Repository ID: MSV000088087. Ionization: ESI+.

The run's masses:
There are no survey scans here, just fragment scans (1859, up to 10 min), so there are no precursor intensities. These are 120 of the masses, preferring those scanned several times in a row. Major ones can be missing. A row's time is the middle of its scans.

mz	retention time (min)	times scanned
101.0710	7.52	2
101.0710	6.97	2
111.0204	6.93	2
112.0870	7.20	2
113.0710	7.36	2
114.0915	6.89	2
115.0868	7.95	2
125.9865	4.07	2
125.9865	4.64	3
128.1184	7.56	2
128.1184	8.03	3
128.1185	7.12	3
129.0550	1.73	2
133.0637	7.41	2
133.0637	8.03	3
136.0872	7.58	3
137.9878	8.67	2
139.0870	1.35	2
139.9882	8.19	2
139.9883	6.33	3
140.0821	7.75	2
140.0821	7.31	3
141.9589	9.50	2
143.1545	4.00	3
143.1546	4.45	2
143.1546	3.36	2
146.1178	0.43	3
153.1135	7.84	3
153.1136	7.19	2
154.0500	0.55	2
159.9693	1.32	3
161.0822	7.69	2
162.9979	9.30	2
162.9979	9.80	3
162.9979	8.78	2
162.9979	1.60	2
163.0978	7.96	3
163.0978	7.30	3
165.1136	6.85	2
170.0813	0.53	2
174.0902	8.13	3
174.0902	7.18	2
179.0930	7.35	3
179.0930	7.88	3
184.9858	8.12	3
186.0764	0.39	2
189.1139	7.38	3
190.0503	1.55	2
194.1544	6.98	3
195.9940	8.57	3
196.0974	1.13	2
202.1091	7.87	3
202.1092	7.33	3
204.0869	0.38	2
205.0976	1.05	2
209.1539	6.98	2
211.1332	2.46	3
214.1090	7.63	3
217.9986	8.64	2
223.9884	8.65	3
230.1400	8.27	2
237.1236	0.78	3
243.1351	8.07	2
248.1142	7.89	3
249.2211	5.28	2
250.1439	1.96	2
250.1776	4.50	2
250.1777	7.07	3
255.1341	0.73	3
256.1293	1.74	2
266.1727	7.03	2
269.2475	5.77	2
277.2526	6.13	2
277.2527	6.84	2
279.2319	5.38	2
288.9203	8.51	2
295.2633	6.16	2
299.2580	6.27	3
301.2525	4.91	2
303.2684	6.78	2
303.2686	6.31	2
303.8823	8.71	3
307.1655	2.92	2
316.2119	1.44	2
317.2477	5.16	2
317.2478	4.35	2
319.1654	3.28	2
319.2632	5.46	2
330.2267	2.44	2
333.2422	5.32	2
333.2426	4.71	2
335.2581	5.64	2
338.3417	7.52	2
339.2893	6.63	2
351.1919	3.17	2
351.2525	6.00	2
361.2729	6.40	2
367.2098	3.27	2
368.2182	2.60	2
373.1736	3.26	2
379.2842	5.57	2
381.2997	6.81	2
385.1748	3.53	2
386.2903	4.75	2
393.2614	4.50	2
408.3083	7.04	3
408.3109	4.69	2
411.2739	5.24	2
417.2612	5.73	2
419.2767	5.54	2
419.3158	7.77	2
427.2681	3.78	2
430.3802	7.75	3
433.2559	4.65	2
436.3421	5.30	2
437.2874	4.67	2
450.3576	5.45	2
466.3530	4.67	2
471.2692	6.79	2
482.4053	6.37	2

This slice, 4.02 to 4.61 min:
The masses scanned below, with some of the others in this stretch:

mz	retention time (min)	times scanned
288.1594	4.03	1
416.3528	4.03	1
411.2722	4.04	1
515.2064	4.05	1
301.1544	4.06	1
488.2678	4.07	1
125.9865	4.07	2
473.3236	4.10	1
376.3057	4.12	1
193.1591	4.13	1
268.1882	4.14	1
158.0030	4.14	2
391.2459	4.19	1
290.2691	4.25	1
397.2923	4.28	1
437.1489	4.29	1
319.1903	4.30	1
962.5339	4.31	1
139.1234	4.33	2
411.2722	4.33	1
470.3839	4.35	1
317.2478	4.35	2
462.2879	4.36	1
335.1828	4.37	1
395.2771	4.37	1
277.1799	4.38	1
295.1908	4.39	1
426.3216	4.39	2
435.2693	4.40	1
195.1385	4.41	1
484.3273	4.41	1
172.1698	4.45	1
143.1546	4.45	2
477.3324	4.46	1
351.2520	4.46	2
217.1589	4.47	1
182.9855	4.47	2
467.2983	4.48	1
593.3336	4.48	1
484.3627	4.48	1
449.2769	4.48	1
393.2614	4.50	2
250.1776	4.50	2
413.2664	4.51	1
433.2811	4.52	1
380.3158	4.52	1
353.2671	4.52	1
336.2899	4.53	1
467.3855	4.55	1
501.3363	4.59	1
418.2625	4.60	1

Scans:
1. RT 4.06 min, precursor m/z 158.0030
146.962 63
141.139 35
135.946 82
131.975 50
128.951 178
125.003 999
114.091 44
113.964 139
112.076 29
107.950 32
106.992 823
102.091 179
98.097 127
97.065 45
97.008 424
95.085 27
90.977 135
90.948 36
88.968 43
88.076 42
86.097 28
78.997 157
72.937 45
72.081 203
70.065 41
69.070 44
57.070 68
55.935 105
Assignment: Unassigned.

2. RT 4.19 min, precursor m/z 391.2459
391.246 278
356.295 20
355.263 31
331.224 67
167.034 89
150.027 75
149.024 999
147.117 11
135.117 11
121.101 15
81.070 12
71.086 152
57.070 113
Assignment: Ion C21H36NaO5+, likely [M+Na]+ of C21H36O5; structure open. A better scan would help confirm this.
Peaks:
- 57.070 C4H9+
- 71.086 C5H11+
- 149.024 C8H5O3+
- 167.034 C8H7O4+
- 331.224 C19H32NaO3+ (C2H4O2 lost)
- 391.246 precursor
Structure candidates for C21H36O5 [M+Na]+, most likely first:
- 1,2r-diacetoxy-4r-hydroxy-n-heptadeca-16-yne, C#CCCCCCCCCCCCC(O)CC(COC(C)=O)OC(C)=O, p=8%
- [(2R,4R)-2-acetyloxy-1-hydroxyheptadec-16-yn-4-yl] acetate, C#CCCCCCCCCCCCC(CC(CO)OC(C)=O)OC(C)=O, p=8%
- 1,4r-diacetoxy-2r-hydroxy-n-heptadec-16-yne, C#CCCCCCCCCCCCC(CC(O)COC(C)=O)OC(C)=O, p=3%
- none of these, p=81%

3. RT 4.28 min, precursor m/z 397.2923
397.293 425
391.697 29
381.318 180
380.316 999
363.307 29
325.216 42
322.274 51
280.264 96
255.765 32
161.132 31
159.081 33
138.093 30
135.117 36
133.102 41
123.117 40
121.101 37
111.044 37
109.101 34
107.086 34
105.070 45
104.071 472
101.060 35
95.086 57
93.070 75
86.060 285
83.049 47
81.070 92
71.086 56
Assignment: Low-mass fragments fit 104.071 C4H10NO2+, 95.086 C7H11+, 93.070 C7H9+, 86.060 C4H8NO+, 81.070 C6H9+, 71.086 C5H11+.

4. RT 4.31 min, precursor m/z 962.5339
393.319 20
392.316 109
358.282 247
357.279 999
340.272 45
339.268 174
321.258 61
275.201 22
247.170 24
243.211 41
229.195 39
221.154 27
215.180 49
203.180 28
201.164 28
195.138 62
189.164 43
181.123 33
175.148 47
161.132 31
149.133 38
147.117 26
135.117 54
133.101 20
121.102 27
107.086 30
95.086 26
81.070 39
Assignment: Likely CC(CCC(=O)O)C1CCC2C3CCC4CC(OS(=O)(=O)O)CCC4(C)C3CC(O)C12C or a close isomer (C24H40O7S, [2M+NH4]+). Another ion of the same compound would help confirm this.
Peaks:
- 135.117 C10H15+
- 175.148 C13H19+
- 189.164 C14H21+
- 195.138 C12H19O2+
- 215.180 C16H23+
- 243.211 C18H27+
- 321.258 C24H33+
- 339.268 C24H35O+
- 357.279 C24H37O2+
- 392.316 C24H42NO3+

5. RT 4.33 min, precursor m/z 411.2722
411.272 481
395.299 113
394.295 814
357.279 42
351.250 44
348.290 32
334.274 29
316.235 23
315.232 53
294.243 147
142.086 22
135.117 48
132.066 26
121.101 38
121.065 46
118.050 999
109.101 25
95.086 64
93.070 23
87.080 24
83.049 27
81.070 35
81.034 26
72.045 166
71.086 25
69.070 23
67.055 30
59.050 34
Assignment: Ion formula C21H40NaO6+; adduct and structure open. Another ion of the same compound would help confirm this. Much of the strong signal is not assigned to this ion.

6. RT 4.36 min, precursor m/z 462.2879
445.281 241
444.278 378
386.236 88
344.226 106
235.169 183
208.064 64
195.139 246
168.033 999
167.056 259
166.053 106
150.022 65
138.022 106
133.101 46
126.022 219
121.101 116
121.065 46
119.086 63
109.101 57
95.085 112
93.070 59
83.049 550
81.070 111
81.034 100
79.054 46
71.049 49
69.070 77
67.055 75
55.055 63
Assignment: Tentative composition C23H44NO6S+.
Peaks:
- 55.055 C4H7+
- 67.055 C5H7+
- 69.070 C5H9+
- 71.049 C4H7O+
- 79.054 C6H7+
- 81.034 C5H5O+
- 81.070 C6H9+
- 83.049 C5H7O+
- 93.070 C7H9+
- 95.085 C7H11+
- 109.101 C8H13+
- 119.086 C9H11+
- 121.065 C8H9O+
- 121.101 C9H13+
- 126.022 C2H8NO3S+
- 133.101 C10H13+
- 138.022 C3H8NO3S+
- 150.022 C4H8NO3S+
- 166.053 C5H12NO3S+
- 168.033 C4H10NO4S+
- 195.139 C12H19O2+
- 208.064 C7H14NO4S+
- 235.169 C15H23O2+
- 344.226 C18H34NO3S+
- 386.236 C20H36NO4S+ (C3H8O2 lost)
- 444.278 C23H42NO5S+ (H2O lost)

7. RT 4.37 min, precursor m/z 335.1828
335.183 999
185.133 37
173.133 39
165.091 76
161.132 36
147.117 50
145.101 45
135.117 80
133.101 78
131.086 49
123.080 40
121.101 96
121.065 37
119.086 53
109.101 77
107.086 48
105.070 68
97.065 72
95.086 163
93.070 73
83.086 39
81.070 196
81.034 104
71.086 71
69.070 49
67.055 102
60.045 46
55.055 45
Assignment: Tentative composition C17H28NaO5+. Another ion of the same compound would help confirm this.
Peaks:
- 55.055 C4H7+
- 67.055 C5H7+
- 69.070 C5H9+
- 71.086 C5H11+
- 81.034 C5H5O+
- 81.070 C6H9+
- 83.086 C6H11+
- 93.070 C7H9+
- 95.086 C7H11+
- 97.065 C6H9O+
- 105.070 C8H9+
- 107.086 C8H11+
- 109.101 C8H13+
- 119.086 C9H11+
- 121.065 C8H9O+
- 121.101 C9H13+
- 123.080 C8H11O+
- 131.086 C10H11+
- 133.101 C10H13+
- 135.117 C10H15+
- 145.101 C11H13+
- 147.117 C11H15+
- 161.132 C12H17+
- 165.091 C10H13O2+
- 173.133 C13H17+
- 185.133 C14H17+
- 335.183 precursor

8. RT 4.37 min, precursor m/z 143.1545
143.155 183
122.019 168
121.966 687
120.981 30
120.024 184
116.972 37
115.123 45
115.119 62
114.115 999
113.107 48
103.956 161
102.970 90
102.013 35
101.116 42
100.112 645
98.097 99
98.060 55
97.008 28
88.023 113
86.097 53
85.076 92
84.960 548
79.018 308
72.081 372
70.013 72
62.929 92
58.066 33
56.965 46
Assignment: Ion C8H19N2+, likely [M+H]+ of C8H18N2; structure open.

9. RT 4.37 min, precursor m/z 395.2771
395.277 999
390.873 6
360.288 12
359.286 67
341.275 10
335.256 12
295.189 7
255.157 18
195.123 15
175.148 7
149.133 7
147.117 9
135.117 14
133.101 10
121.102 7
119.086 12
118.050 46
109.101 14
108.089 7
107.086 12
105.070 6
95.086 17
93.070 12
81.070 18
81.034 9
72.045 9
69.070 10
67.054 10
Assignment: Losses from the precursor: C2H4O2 to 335.256. Low-mass fragments fit 149.133 C11H17+, 147.117 C11H15+, 135.117 C10H15+, 133.101 C10H13+, 121.102 C9H13+, 119.086 C9H11+, 118.050 C4H8NO3+, 109.101 C8H13+, 107.086 C8H11+, 105.070 C8H9+, 95.086 C7H11+, 93.070 C7H9+, 81.070 C6H9+, 81.034 C5H5O+, 72.045 C3H6NO+, 69.070 C5H9+, 67.054 C5H7+.

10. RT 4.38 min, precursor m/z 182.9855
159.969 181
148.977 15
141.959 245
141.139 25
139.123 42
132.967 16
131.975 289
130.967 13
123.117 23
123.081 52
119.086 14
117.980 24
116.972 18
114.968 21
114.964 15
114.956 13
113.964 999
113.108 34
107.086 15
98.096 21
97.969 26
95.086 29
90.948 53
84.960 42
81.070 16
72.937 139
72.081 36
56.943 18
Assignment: Reads as inorganic or metal-containing ion.

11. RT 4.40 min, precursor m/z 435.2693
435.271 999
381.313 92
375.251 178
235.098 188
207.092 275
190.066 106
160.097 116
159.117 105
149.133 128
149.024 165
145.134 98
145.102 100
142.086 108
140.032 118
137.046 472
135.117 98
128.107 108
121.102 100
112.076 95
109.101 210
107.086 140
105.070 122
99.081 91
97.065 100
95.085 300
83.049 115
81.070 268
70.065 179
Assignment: Low-mass fragments fit 160.097 C7H14NO3+, 159.117 C12H15+, 149.133 C11H17+, 145.134 C7H17N2O+, 145.102 C11H13+, 142.086 C7H12NO2+, 137.046 C5H5N4O+, 135.117 C10H15+, 128.107 C7H14NO+, 121.102 C9H13+, 112.076 C6H10NO+, 109.101 C8H13+, 107.086 C8H11+, 105.070 C8H9+, 99.081 C6H11O+, 97.065 C6H9O+, 95.085 C7H11+, 83.049 C5H7O+, 81.070 C6H9+, 70.065 C4H8N+.

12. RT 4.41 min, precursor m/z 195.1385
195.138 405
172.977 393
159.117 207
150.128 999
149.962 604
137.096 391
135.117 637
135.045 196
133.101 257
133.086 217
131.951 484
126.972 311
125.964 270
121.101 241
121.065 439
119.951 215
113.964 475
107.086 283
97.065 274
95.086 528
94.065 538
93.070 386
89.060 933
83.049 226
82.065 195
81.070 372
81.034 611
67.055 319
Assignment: Tentative composition C12H19O2+. A better scan would help confirm this.
Peaks:
- 67.055 C5H7+
- 81.034 C5H5O+
- 81.070 C6H9+
- 83.049 C5H7O+
- 93.070 C7H9+
- 95.086 C7H11+
- 97.065 C6H9O+ (C6H10O lost)
- 107.086 C8H11+ (C4H8O2 lost)
- 121.065 C8H9O+ (C4H10O lost)
- 121.101 C9H13+ (C3H6O2 lost)
- 133.101 C10H13+ (C2H6O2 lost)
- 135.117 C10H15+ (C2H4O2 lost)
- 137.096 C9H13O+ (C3H6O lost)
- 159.117 C12H15+ (2 H2O lost)
- 195.138 precursor
Structure candidates for C12H18O2 [M+H]+, most likely first:
- C=C(C)C1CC=C(C)C(OC(C)=O)C1, p=18%
- none of these, p=82%

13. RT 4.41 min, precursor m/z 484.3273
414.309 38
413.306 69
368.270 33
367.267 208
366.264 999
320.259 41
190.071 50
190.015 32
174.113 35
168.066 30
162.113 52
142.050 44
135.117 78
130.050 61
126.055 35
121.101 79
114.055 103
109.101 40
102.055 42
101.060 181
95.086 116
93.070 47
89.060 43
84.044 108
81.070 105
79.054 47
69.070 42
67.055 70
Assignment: Tentative composition C26H46NO7+.
Peaks:
- 67.055 C5H7+
- 69.070 C5H9+
- 79.054 C6H7+
- 81.070 C6H9+
- 84.044 C4H6NO+
- 93.070 C7H9+
- 95.086 C7H11+
- 101.060 C5H9O2+
- 102.055 C4H8NO2+
- 109.101 C8H13+
- 114.055 C5H8NO2+
- 121.101 C9H13+
- 130.050 C5H8NO3+
- 135.117 C10H15+
- 142.050 C6H8NO3+
- 162.113 C7H16NO3+
- 190.071 C7H12NO5+
- 320.259 C20H34NO2+
- 366.264 C21H36NO4+

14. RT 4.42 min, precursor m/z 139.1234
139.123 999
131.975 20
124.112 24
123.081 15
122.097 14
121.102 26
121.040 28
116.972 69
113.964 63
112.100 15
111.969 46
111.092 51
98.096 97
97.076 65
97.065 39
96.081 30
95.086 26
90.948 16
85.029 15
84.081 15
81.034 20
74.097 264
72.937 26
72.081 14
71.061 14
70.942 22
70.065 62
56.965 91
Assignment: Tentative composition C8H15N2+. This spectrum alone may not be enough to confirm it.
Peaks:
- 70.065 C4H8N+ (C4H7N lost)
- 71.061 C3H7N2+ (C5H8 lost)
- 72.081 C4H10N+ (C4H5N lost)
- 74.097 C4H12N+ (C4H3N lost)
- 84.081 C5H10N+ (C3H5N lost)
- 95.086 C7H11+ (CH4N2 lost)
- 96.081 C6H10N+ (C2H5N lost)
- 97.076 C5H9N2+ (C3H6 lost)
- 98.096 C6H12N+ (C2H3N lost)
- 111.092 C6H11N2+ (C2H4 lost)
- 122.097 C8H12N+ (NH3 lost)
- 139.123 precursor

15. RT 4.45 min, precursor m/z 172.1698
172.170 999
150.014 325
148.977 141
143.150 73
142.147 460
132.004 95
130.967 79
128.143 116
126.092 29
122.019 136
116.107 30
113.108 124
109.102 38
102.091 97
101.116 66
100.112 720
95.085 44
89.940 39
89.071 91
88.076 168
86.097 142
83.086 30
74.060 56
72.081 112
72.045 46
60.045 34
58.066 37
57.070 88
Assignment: Ion C10H22NO+, likely [M+H]+ of C10H21NO; structure open.

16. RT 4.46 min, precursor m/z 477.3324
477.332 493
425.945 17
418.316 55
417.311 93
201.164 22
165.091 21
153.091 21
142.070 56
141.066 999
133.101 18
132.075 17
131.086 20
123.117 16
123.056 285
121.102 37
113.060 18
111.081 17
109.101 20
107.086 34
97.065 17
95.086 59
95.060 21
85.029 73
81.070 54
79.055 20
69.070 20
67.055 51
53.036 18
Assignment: Tentative composition C27H45N2O5+.
Peaks:
- 67.055 C5H7+
- 81.070 C6H9+
- 85.029 C4H5O2+
- 95.086 C7H11+
- 123.056 C6H7N2O+
- 141.066 C6H9N2O2+
- 417.311 C25H41N2O3+ (C2H4O2 lost)
- 477.332 precursor

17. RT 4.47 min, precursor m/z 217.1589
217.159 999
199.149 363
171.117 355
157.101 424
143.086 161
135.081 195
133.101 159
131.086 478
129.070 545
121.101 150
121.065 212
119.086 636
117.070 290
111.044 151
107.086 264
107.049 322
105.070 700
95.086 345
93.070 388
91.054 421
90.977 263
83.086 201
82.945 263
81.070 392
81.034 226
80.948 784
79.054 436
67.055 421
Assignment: Ion formula C15H21O+; adduct and structure open.
Peaks:
- 67.055 C5H7+
- 79.054 C6H7+
- 81.034 C5H5O+
- 81.070 C6H9+
- 83.086 C6H11+
- 91.054 C7H7+
- 93.070 C7H9+
- 95.086 C7H11+
- 105.070 C8H9+
- 107.049 C7H7O+
- 107.086 C8H11+
- 117.070 C9H9+
- 119.086 C9H11+ (C6H10O lost)
- 121.065 C8H9O+ (C7H12 lost)
- 121.101 C9H13+ (C6H8O lost)
- 129.070 C10H9+ (C5H12O lost)
- 131.086 C10H11+ (C5H10O lost)
- 133.101 C10H13+ (C5H8O lost)
- 135.081 C9H11O+ (C6H10 lost)
- 143.086 C11H11+ (C4H10O lost)
- 157.101 C12H13+ (C3H8O lost)
- 171.117 C13H15+ (C2H6O lost)
- 199.149 C15H19+ (H2O lost)
- 217.159 precursor

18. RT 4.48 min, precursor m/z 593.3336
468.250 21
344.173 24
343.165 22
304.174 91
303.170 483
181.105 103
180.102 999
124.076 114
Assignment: [M+H]+ of C33H44N4O6; best candidate, uncertain: Urobilinogen, CCC1=C(C)C(Cc2[nH]c(Cc3[nH]c(CC4NC(=O)C(C)=C4CC)c(C)c3CCC(=O)O)c(CCC(=O)O)c2C)NC1=O. Likely class: Tetrapyrroles and derivatives.
Peaks:
- 124.076 C7H10NO+
- 180.102 C10H14NO2+
- 303.170 C17H23N2O3+
Structure candidates for C33H44N4O6 [M+H]+, most likely first:
- Urobilinogen, CCC1=C(C)C(Cc2[nH]c(Cc3[nH]c(CC4NC(=O)C(C)=C4CC)c(C)c3CCC(=O)O)c(CCC(=O)O)c2C)NC1=O, p=65%
- CCC1=C(C)C(Cc2[nH]c(Cc3[nH]c(CC4NC(=O)C(CC)=C4C)c(C)c3CCC(=O)O)c(CCC(=O)O)c2C)NC1=O, p=6%
- none of these, p=29%

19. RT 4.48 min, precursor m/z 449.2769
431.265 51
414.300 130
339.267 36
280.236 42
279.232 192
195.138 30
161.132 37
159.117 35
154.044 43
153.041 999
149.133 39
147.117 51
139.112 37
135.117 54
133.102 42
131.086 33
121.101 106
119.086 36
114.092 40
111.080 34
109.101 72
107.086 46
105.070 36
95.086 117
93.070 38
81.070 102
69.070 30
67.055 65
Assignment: Low-mass fragments fit 147.117 C11H15+, 135.117 C10H15+, 121.101 C9H13+, 109.101 C8H13+, 95.086 C7H11+, 81.070 C6H9+, 67.055 C5H7+. Ranked ion formulas (unconfirmed): C23H37N4O5+ 0.16.

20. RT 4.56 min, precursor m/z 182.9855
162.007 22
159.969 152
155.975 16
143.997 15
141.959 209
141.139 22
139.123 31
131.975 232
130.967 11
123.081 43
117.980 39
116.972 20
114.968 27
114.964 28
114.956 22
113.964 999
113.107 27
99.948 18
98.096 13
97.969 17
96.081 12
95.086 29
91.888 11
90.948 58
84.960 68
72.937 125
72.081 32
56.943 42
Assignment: Reads as inorganic or metal-containing ion.

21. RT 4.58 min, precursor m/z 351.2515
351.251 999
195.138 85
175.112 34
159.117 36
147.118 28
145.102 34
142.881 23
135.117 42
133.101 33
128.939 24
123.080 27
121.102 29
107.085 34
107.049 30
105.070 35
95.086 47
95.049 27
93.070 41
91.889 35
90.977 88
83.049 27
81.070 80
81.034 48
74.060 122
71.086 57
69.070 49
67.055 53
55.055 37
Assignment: Low-mass fragments fit 159.117 C12H15+, 145.102 C11H13+, 135.117 C10H15+, 133.101 C10H13+, 123.080 C8H11O+, 121.102 C9H13+, 107.085 C8H11+, 107.049 C7H7O+, 105.070 C8H9+, 95.086 C7H11+, 95.049 C6H7O+, 93.070 C7H9+, 83.049 C5H7O+, 81.070 C6H9+, 81.034 C5H5O+, 74.060 C3H8NO+, 71.086 C5H11+, 69.070 C5H9+, 67.055 C5H7+, 55.055 C4H7+.

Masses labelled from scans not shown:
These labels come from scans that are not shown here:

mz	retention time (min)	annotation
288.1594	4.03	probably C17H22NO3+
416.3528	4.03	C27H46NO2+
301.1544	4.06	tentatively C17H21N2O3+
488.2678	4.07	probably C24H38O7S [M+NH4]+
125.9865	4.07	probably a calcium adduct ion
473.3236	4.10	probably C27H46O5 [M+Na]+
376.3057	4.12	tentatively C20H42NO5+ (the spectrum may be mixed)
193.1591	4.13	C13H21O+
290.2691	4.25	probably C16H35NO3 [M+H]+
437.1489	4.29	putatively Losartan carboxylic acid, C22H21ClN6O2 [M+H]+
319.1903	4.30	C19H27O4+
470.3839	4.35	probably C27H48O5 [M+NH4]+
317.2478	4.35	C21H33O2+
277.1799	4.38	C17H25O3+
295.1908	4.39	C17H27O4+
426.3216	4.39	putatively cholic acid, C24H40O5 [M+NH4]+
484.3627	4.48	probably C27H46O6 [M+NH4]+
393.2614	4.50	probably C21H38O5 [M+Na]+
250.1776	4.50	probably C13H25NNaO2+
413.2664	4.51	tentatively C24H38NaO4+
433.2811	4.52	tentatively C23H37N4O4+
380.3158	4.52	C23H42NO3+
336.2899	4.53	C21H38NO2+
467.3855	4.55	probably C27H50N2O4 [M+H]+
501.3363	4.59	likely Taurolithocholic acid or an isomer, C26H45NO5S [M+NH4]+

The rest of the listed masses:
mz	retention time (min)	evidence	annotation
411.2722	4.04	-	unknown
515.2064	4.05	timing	probably [M+2Na-H]+ of the molecule that gives 488.2678 (C24H38O7S)
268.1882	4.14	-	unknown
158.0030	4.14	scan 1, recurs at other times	unknown (perhaps background, or a peak's tail)
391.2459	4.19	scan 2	probably C21H36O5 [M+Na]+
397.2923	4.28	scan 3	unknown
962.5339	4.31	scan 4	likely CC(CCC(=O)O)C1CCC2C3CCC4CC(OS(=O)(=O)O)CCC4(C)C3CC(O)C12C or an isomer, C24H40O7S [2M+NH4]+
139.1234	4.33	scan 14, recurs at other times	tentatively C8H15N2+ (perhaps background, or a peak's tail)
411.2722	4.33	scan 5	probably C21H40NaO6+ (the spectrum may be mixed)
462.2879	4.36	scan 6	tentatively C23H44NO6S+
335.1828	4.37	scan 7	tentatively C17H28NaO5+
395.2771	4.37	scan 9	unknown
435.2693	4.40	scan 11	unknown
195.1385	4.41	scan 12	tentatively C12H19O2+
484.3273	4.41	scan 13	tentatively C26H46NO7+
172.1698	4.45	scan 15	probably C10H21NO [M+H]+
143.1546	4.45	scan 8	probably C8H18N2 [M+H]+
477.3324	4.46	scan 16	tentatively C27H45N2O5+
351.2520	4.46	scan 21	unknown
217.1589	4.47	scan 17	C15H21O+
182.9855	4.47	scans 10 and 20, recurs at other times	probably an inorganic or metal-containing ion (perhaps background, or a peak's tail)
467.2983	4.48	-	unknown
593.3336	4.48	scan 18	tentatively Urobilinogen, C33H44N4O6 [M+H]+
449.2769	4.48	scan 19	unknown
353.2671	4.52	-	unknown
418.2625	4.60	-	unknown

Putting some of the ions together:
- At 4.07 min, 2 masses probably come from one molecule, C24H38O7S: 488.2678 [M+NH4]+ and 515.2064 [M+2Na-H]+.